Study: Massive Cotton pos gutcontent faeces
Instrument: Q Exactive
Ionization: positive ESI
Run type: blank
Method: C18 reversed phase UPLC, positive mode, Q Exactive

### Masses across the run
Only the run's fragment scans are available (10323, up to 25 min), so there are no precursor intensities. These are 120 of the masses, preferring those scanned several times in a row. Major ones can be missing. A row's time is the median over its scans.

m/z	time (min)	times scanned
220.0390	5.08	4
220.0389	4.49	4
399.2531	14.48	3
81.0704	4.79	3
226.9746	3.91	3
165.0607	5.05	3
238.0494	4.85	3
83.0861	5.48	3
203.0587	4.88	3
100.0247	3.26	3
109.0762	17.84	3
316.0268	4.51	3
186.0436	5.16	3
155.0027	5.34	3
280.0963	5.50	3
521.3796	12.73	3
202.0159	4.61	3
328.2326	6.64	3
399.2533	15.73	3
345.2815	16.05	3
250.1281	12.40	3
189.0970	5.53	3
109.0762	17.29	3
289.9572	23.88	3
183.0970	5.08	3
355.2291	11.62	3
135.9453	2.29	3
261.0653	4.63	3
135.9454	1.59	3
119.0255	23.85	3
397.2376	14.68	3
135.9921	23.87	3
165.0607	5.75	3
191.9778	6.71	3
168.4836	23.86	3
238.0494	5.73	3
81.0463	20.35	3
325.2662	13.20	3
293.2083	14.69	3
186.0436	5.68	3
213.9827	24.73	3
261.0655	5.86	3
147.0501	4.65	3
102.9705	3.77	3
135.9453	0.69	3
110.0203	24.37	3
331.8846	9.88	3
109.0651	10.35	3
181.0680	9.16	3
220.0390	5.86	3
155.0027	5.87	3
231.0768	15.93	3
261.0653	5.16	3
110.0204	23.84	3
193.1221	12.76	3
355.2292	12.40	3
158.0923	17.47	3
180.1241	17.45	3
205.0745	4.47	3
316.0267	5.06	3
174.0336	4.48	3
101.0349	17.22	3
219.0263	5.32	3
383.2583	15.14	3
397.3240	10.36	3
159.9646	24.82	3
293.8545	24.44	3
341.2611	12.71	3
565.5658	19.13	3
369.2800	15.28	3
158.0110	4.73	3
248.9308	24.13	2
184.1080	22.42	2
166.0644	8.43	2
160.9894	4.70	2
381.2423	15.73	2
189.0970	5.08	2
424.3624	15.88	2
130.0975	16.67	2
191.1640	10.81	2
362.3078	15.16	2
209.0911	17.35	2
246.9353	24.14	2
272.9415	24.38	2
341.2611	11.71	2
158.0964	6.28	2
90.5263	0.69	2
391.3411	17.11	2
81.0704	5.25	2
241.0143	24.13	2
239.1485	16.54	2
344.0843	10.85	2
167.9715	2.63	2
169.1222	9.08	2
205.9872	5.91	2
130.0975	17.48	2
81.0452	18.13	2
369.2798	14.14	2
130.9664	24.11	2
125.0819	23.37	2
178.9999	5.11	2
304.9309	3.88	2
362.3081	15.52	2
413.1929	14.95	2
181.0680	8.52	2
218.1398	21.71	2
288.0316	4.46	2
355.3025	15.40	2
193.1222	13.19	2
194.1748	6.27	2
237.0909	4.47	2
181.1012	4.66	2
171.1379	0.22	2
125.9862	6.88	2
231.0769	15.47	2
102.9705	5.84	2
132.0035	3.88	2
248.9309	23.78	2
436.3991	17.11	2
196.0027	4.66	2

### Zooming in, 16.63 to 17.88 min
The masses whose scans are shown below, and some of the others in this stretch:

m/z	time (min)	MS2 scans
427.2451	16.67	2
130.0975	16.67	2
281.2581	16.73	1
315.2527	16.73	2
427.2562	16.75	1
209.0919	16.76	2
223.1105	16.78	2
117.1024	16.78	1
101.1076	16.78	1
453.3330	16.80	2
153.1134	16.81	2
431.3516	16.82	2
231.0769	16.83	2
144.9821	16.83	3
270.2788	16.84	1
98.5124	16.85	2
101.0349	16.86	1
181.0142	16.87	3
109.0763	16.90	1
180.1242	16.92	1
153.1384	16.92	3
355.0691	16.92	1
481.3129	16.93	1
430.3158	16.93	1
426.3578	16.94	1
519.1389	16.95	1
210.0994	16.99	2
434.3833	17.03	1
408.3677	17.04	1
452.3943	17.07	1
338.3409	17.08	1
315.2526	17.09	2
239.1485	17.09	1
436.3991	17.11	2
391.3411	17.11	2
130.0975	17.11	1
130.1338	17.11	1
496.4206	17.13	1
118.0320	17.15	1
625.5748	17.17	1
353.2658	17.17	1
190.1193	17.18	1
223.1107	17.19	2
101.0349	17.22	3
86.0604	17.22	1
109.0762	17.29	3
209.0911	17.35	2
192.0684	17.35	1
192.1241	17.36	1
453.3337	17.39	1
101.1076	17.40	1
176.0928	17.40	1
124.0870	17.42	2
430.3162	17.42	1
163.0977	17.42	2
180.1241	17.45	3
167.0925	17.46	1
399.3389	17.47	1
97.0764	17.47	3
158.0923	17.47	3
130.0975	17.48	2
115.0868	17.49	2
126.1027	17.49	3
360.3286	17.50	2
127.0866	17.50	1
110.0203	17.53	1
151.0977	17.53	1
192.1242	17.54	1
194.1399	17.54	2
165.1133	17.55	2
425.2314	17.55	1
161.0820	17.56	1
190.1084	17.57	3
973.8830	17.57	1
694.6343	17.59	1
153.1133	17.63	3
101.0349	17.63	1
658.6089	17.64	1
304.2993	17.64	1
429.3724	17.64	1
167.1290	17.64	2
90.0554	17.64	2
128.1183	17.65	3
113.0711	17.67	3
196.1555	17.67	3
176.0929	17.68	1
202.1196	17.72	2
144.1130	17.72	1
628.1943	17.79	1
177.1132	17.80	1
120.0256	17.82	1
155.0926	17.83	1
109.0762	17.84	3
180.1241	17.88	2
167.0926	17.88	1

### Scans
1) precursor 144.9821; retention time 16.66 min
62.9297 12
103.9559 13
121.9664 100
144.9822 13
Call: Reads as inorganic or metal-containing ion. (p = 0.80)

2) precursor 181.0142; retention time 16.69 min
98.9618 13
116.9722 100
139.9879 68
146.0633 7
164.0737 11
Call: Reads as inorganic or metal-containing ion. (p = 0.80)

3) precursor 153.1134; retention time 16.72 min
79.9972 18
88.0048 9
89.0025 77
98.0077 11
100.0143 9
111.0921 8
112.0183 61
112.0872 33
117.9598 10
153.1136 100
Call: Tentative composition C7H13N4+.

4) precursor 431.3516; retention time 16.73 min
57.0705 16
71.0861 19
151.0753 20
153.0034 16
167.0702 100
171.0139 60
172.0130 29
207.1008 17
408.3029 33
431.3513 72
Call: Tentative composition C28H47O3+. (p = 0.59)

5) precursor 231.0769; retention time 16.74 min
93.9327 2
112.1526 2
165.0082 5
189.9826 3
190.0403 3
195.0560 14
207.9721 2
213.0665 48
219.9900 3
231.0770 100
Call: Precursor loses H2O to 213.0665, 2 H2O to 195.0560. Tentative formulas, best first: C12H11N2O3+ 0.56. Top candidate: [M+H]+ of C12H10N2O3. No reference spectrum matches.

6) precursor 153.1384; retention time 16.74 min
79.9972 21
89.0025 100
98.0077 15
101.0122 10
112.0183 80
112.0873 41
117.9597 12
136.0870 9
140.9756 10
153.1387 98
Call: Composition C9H17N2+; not identified further. Another ion of the same compound would help confirm this. Much of the strong signal is not assigned to this ion.

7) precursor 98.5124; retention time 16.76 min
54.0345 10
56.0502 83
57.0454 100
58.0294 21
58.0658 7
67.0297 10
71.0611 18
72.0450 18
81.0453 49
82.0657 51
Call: No confident formula. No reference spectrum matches.

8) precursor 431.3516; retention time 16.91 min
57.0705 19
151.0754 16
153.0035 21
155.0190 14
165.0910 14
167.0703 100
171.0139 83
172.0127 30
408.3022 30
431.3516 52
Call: Tentative composition C28H47O3+. (p = 0.59)

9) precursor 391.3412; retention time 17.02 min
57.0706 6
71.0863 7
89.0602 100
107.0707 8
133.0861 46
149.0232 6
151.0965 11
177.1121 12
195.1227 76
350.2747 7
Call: [M+H]+ of C22H46O5; probably 2-[2-[2-(2-tetradecoxyethoxy)ethoxy]ethoxy]ethanol, CCCCCCCCCCCCCCOCCOCCOCCOCCO or a near isomer. (p = 0.71)

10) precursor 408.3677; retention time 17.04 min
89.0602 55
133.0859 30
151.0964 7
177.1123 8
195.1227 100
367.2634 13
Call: Appears at about the same time as scan 9, and together they fit one molecule, C22H46O5, as [M+H]+ there and [M+NH4]+ here. The ion is then C22H50NO5+.
Possible structures for C22H46O5 [M+NH4]+ (probability):
- 2-[2-[2-(2-tetradecoxyethoxy)ethoxy]ethoxy]ethanol, CCCCCCCCCCCCCCOCCOCCOCCOCCO: 0.15
- CCCCCCCCCCCCC(C)OCCOCCOCCOCCO (in silico): 0.03
- other: 0.82

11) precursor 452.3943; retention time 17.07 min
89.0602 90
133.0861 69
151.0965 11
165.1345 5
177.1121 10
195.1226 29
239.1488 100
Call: [M+NH4]+ of C24H50O6; a weak lead is CCCCCCCCCCCCCCOCCOCCOCCOCCOCCO or something close to it. (p = 0.52).
Possible structures for C24H50O6 [M+NH4]+ (probability):
- CCCCCCCCCCCCCCOCCOCCOCCOCCOCCO: 0.43
- other: 0.57

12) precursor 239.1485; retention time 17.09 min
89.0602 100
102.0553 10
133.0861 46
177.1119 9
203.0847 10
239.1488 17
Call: [M+H]+ of C10H22O6; probably pentaethylene glycol, OCCOCCOCCOCCOCCO or a near isomer. (p = 0.81). Class: Organooxygen compounds.
Possible structures for C10H22O6 [M+H]+ (probability):
- pentaethylene glycol, OCCOCCOCCOCCOCCO: 0.44
- other: 0.56

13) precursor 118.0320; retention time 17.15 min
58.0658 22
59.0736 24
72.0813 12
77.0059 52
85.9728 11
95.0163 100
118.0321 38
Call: By mass alone: 58.0658 C3H8N+. No confident formula. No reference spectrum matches.

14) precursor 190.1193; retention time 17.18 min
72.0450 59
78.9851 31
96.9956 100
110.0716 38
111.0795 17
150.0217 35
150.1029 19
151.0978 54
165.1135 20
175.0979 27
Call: By mass alone: 72.0450 C3H6NO+. No confident formula. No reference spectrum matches.

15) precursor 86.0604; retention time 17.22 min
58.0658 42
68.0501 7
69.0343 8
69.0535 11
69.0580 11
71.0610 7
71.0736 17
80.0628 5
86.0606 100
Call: Precursor loses NH3 to 69.0343, H2O to 68.0501, CO to 58.0658. Ion C4H8NO+, likely [M+H]+ of C4H7NO; structure open. (p = 0.77)

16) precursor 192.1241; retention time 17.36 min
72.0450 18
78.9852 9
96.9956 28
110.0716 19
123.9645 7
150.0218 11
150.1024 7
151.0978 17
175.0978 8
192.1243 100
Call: Precursor loses NH3 to 175.0978. Composition C9H14N5+; not identified further. (p = 1.00)

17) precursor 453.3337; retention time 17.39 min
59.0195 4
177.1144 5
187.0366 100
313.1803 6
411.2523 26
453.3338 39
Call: Ion C28H46NaO3+, likely [M+Na]+ of C28H46O3; structure open. Another ion of the same compound would help confirm this. (p = 0.71)

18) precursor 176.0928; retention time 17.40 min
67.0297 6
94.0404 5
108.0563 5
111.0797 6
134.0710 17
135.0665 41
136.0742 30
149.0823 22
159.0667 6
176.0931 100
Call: Precursor loses NH3 to 159.0667, HCN to 149.0823. Composition C8H10N5+; not identified further. This scan alone may not settle the call. (p = 0.96)

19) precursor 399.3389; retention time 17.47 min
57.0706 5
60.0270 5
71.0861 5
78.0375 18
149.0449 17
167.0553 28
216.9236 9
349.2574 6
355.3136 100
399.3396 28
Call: By mass alone: 71.0861 C5H11+, 57.0706 C4H9+. No confident formula. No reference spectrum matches.

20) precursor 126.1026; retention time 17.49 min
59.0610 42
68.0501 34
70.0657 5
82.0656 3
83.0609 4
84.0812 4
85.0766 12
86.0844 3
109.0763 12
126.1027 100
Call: Composition C6H12N3+; not identified further. (p = 1.00)

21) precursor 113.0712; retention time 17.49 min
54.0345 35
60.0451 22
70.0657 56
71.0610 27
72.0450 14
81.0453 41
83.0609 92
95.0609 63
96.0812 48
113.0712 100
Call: Ion C5H9N2O+, likely [M+H]+ of C5H8N2O; structure open. (p = 0.75).
Possible structures for C5H8N2O [M+H]+ (probability):
- 3-(2-oxoethylamino)propanenitrile, N#CCCNCC=O: 0.13
- 2H-pyrimidin-1-ylmethanol, OCN1C=CC=NC1: 0.09
- other: 0.78

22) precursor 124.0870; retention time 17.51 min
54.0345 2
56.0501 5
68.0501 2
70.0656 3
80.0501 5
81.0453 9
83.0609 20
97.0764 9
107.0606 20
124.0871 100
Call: Composition C6H10N3+; not identified further. (p = 1.00)

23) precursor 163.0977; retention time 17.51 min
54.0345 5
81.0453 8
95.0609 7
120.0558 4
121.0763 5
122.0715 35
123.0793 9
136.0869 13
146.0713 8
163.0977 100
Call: Composition C8H11N4+; not identified further. (p = 1.00)

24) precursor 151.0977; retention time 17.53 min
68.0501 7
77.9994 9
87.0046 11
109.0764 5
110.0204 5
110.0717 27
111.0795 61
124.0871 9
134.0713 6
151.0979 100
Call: Composition C7H11N4+; not identified further. (p = 1.00)

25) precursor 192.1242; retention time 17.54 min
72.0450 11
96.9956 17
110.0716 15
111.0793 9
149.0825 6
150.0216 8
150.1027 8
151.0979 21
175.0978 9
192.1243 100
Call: Composition C9H14N5+; not identified further. (p = 1.00)

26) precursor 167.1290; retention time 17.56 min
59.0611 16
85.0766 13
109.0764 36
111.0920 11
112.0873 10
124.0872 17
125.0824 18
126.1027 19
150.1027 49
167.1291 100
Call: Composition C8H15N4+; not identified further. (p = 0.99)

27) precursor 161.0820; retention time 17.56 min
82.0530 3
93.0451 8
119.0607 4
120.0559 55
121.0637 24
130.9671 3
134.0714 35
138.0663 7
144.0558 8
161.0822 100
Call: Composition C8H9N4+; not identified further. (p = 1.00)

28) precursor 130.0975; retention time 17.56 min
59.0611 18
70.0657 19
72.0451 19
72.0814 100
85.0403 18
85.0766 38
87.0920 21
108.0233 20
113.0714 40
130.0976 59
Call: Composition C5H12N3O+; not identified further. (p = 0.99)

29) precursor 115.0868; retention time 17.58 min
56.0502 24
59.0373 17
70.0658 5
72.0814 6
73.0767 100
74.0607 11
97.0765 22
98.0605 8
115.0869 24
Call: Ion C5H11N2O+, likely [M+H]+ of C5H10N2O; structure open. (p = 0.91)

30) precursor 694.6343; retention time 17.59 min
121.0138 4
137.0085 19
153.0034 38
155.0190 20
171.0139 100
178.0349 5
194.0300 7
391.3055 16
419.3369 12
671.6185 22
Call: Tentative composition C43H84NO5+. Much of the strong signal is not assigned to this ion.

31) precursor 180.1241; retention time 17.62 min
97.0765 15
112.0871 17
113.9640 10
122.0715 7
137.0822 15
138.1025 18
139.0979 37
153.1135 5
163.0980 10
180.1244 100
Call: Composition C8H14N5+; not identified further. (p = 1.00)

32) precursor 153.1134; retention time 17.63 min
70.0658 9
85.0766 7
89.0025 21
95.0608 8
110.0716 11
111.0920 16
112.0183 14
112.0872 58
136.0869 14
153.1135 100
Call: Composition C7H13N4+; not identified further. (p = 1.00)

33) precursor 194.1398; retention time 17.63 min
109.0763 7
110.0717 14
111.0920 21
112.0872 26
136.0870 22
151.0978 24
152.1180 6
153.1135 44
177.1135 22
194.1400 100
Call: Composition C9H16N5+; not identified further. (p = 1.00)

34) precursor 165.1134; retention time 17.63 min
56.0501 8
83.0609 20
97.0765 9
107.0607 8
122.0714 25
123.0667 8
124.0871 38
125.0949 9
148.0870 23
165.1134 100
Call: Composition C8H13N4+; not identified further. (p = 1.00)

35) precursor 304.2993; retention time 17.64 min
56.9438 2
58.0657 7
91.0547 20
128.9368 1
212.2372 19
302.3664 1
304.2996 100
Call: [M]+ of C21H38N: Benzododecinium, CCCCCCCCCCCC[N+](C)(C)Cc1ccccc1, or an isomer much like it. (p = 0.96) Class: Benzene and substituted derivatives.

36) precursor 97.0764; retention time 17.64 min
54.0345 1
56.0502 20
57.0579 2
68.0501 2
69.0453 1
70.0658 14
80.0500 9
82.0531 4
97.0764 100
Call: Composition C5H9N2+; not identified further. (p = 1.00)

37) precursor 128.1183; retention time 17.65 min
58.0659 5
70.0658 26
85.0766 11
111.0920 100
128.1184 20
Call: Composition C6H14N3+; not identified further. (p = 1.00)

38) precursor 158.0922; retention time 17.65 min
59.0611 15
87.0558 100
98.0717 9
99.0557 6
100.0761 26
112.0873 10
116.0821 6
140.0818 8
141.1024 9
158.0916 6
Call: Composition C6H12N3O2+; not identified further. (p = 0.99)

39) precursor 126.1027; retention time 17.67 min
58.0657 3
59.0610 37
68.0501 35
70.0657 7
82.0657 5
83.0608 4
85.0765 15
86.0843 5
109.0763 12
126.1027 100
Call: Composition C6H12N3+; not identified further. (p = 1.00)

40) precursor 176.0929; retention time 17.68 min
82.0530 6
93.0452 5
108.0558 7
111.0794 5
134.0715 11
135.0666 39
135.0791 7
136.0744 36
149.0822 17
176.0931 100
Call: Composition C8H10N5+; not identified further. Another ion of the same compound would help confirm this. (p = 0.97)

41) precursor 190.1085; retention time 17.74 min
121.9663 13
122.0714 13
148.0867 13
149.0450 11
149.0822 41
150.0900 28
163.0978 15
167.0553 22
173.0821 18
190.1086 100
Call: Precursor loses NH3 to 173.0821, HCN to 163.0978. Tentative composition C9H12N5+. (p = 0.76)

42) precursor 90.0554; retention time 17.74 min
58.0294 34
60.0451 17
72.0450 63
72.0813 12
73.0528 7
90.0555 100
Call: Precursor loses H2O to 72.0450, CH2O to 60.0451, CH4O to 58.0294. Ion C3H8NO2+, likely [M+H]+ of C3H7NO2; structure open. (p = 0.87).
Possible structures for C3H7NO2 [M+H]+ (probability):
- Alanine, CC(N)C(=O)O: 0.22
- methoxyacetamide, COCC(N)=O: 0.03
- 2-aminocyclopropane-1,1-diol, NC1CC1(O)O: 0.03
- other: 0.72

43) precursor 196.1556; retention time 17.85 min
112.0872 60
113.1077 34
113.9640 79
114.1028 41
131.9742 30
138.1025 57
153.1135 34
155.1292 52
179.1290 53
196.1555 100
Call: Precursor loses NH3 to 179.1290. Composition C9H18N5+; not identified further. (p = 0.98)

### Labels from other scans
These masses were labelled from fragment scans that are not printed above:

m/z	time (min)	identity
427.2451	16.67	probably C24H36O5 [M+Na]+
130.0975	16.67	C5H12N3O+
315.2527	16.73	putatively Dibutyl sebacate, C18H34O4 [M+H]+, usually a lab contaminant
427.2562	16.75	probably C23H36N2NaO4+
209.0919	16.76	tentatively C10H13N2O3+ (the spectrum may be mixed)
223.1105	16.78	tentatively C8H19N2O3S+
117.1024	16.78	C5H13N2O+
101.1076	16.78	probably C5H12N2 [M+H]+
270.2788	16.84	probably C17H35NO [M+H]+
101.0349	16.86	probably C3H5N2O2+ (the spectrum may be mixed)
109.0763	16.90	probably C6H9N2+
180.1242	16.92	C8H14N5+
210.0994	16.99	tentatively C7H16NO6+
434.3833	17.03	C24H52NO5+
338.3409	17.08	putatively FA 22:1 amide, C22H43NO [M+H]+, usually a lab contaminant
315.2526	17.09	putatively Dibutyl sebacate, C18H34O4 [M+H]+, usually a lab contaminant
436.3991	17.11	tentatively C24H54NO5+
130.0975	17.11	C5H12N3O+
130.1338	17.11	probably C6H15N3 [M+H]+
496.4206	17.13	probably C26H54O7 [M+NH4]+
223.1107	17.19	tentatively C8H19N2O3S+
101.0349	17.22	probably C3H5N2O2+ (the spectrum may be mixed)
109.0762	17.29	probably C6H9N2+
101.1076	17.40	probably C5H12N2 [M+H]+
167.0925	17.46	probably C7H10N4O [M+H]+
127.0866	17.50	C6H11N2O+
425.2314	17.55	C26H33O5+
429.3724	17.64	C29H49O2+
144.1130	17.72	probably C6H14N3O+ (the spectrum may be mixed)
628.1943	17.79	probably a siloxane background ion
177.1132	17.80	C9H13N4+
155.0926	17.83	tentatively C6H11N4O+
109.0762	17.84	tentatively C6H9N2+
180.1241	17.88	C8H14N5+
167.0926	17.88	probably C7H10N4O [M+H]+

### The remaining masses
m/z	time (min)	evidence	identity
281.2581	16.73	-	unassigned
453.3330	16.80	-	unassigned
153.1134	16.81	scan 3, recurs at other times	tentatively C7H13N4+ (perhaps background, or a peak's tail)
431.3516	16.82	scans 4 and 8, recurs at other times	tentatively C28H47O3+ (perhaps background, or a peak's tail)
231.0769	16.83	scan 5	unassigned
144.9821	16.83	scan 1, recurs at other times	probably an inorganic or metal-containing ion (perhaps background, or a peak's tail)
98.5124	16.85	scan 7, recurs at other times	unassigned (perhaps background, or a peak's tail)
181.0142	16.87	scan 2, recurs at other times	probably an inorganic or metal-containing ion (perhaps background, or a peak's tail)
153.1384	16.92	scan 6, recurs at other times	probably C9H17N2+ (the spectrum may be mixed) (perhaps background, or a peak's tail)
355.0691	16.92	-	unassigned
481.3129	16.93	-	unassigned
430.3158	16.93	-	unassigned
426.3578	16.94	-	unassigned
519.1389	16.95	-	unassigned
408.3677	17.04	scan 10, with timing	probably [M+NH4]+ of the molecule that gives 391.3411 (C22H46O5), usually a lab contaminant
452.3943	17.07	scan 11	tentatively CCCCCCCCCCCCCCOCCOCCOCCOCCOCCO or an isomer, C24H50O6 [M+NH4]+, usually a lab contaminant
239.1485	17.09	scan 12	likely pentaethylene glycol or an isomer, C10H22O6 [M+H]+, usually a lab contaminant
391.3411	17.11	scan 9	likely 2-[2-[2-(2-tetradecoxyethoxy)ethoxy]ethoxy]ethanol or an isomer, C22H46O5 [M+H]+, usually a lab contaminant
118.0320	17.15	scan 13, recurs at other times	unassigned (perhaps background, or a peak's tail)
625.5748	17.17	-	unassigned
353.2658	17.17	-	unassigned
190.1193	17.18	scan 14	unassigned
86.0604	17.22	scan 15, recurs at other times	probably C4H7NO [M+H]+ (perhaps background, or a peak's tail)
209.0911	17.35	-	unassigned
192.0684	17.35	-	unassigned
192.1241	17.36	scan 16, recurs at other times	C9H14N5+ (perhaps background, or a peak's tail)
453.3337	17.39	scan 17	probably C28H46O3 [M+Na]+
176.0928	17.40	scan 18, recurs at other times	probably C8H10N5+ (perhaps background, or a peak's tail)
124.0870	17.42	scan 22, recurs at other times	C6H10N3+ (perhaps background, or a peak's tail)
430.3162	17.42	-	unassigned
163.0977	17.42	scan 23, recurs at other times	C8H11N4+ (perhaps background, or a peak's tail)
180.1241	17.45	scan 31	C8H14N5+
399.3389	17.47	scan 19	unassigned
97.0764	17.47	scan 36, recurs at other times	C5H9N2+ (perhaps background, or a peak's tail)
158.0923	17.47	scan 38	C6H12N3O2+
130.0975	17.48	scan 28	C5H12N3O+
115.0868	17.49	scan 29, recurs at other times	probably C5H10N2O [M+H]+ (perhaps background, or a peak's tail)
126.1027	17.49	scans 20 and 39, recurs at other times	C6H12N3+ (perhaps background, or a peak's tail)
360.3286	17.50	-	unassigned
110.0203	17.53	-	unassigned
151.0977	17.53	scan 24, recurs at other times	C7H11N4+ (perhaps background, or a peak's tail)
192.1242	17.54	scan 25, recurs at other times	C9H14N5+ (perhaps background, or a peak's tail)
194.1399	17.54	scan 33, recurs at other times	C9H16N5+ (perhaps background, or a peak's tail)
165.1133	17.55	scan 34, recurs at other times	C8H13N4+ (perhaps background, or a peak's tail)
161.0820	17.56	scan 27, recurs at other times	C8H9N4+ (perhaps background, or a peak's tail)
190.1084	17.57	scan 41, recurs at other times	tentatively C9H12N5+ (perhaps background, or a peak's tail)
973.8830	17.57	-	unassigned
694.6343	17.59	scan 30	tentatively C43H84NO5+ (the spectrum may be mixed)
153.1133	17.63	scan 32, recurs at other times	C7H13N4+ (perhaps background, or a peak's tail)
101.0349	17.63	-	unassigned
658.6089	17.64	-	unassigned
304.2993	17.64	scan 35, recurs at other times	Benzododecinium or an isomer, C21H38N [M]+, usually a lab contaminant (perhaps background, or a peak's tail)
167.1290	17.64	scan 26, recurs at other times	C8H15N4+ (perhaps background, or a peak's tail)
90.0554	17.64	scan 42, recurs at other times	probably C3H7NO2 [M+H]+ (perhaps background, or a peak's tail)
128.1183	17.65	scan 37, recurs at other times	C6H14N3+ (perhaps background, or a peak's tail)
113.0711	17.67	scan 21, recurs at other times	probably C5H8N2O [M+H]+ (perhaps background, or a peak's tail)
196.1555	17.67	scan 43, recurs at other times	C9H18N5+ (perhaps background, or a peak's tail)
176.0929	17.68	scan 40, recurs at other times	probably C8H10N5+ (perhaps background, or a peak's tail)
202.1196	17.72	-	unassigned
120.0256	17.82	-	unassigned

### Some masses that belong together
- At 17.11 min, 2 masses probably come from one molecule, likely 2-[2-[2-(2-tetradecoxyethoxy)ethoxy]ethoxy]ethanol or an isomer (C22H46O5), usually a lab contaminant: 391.3411 [M+H]+ and 408.3677 [M+NH4]+.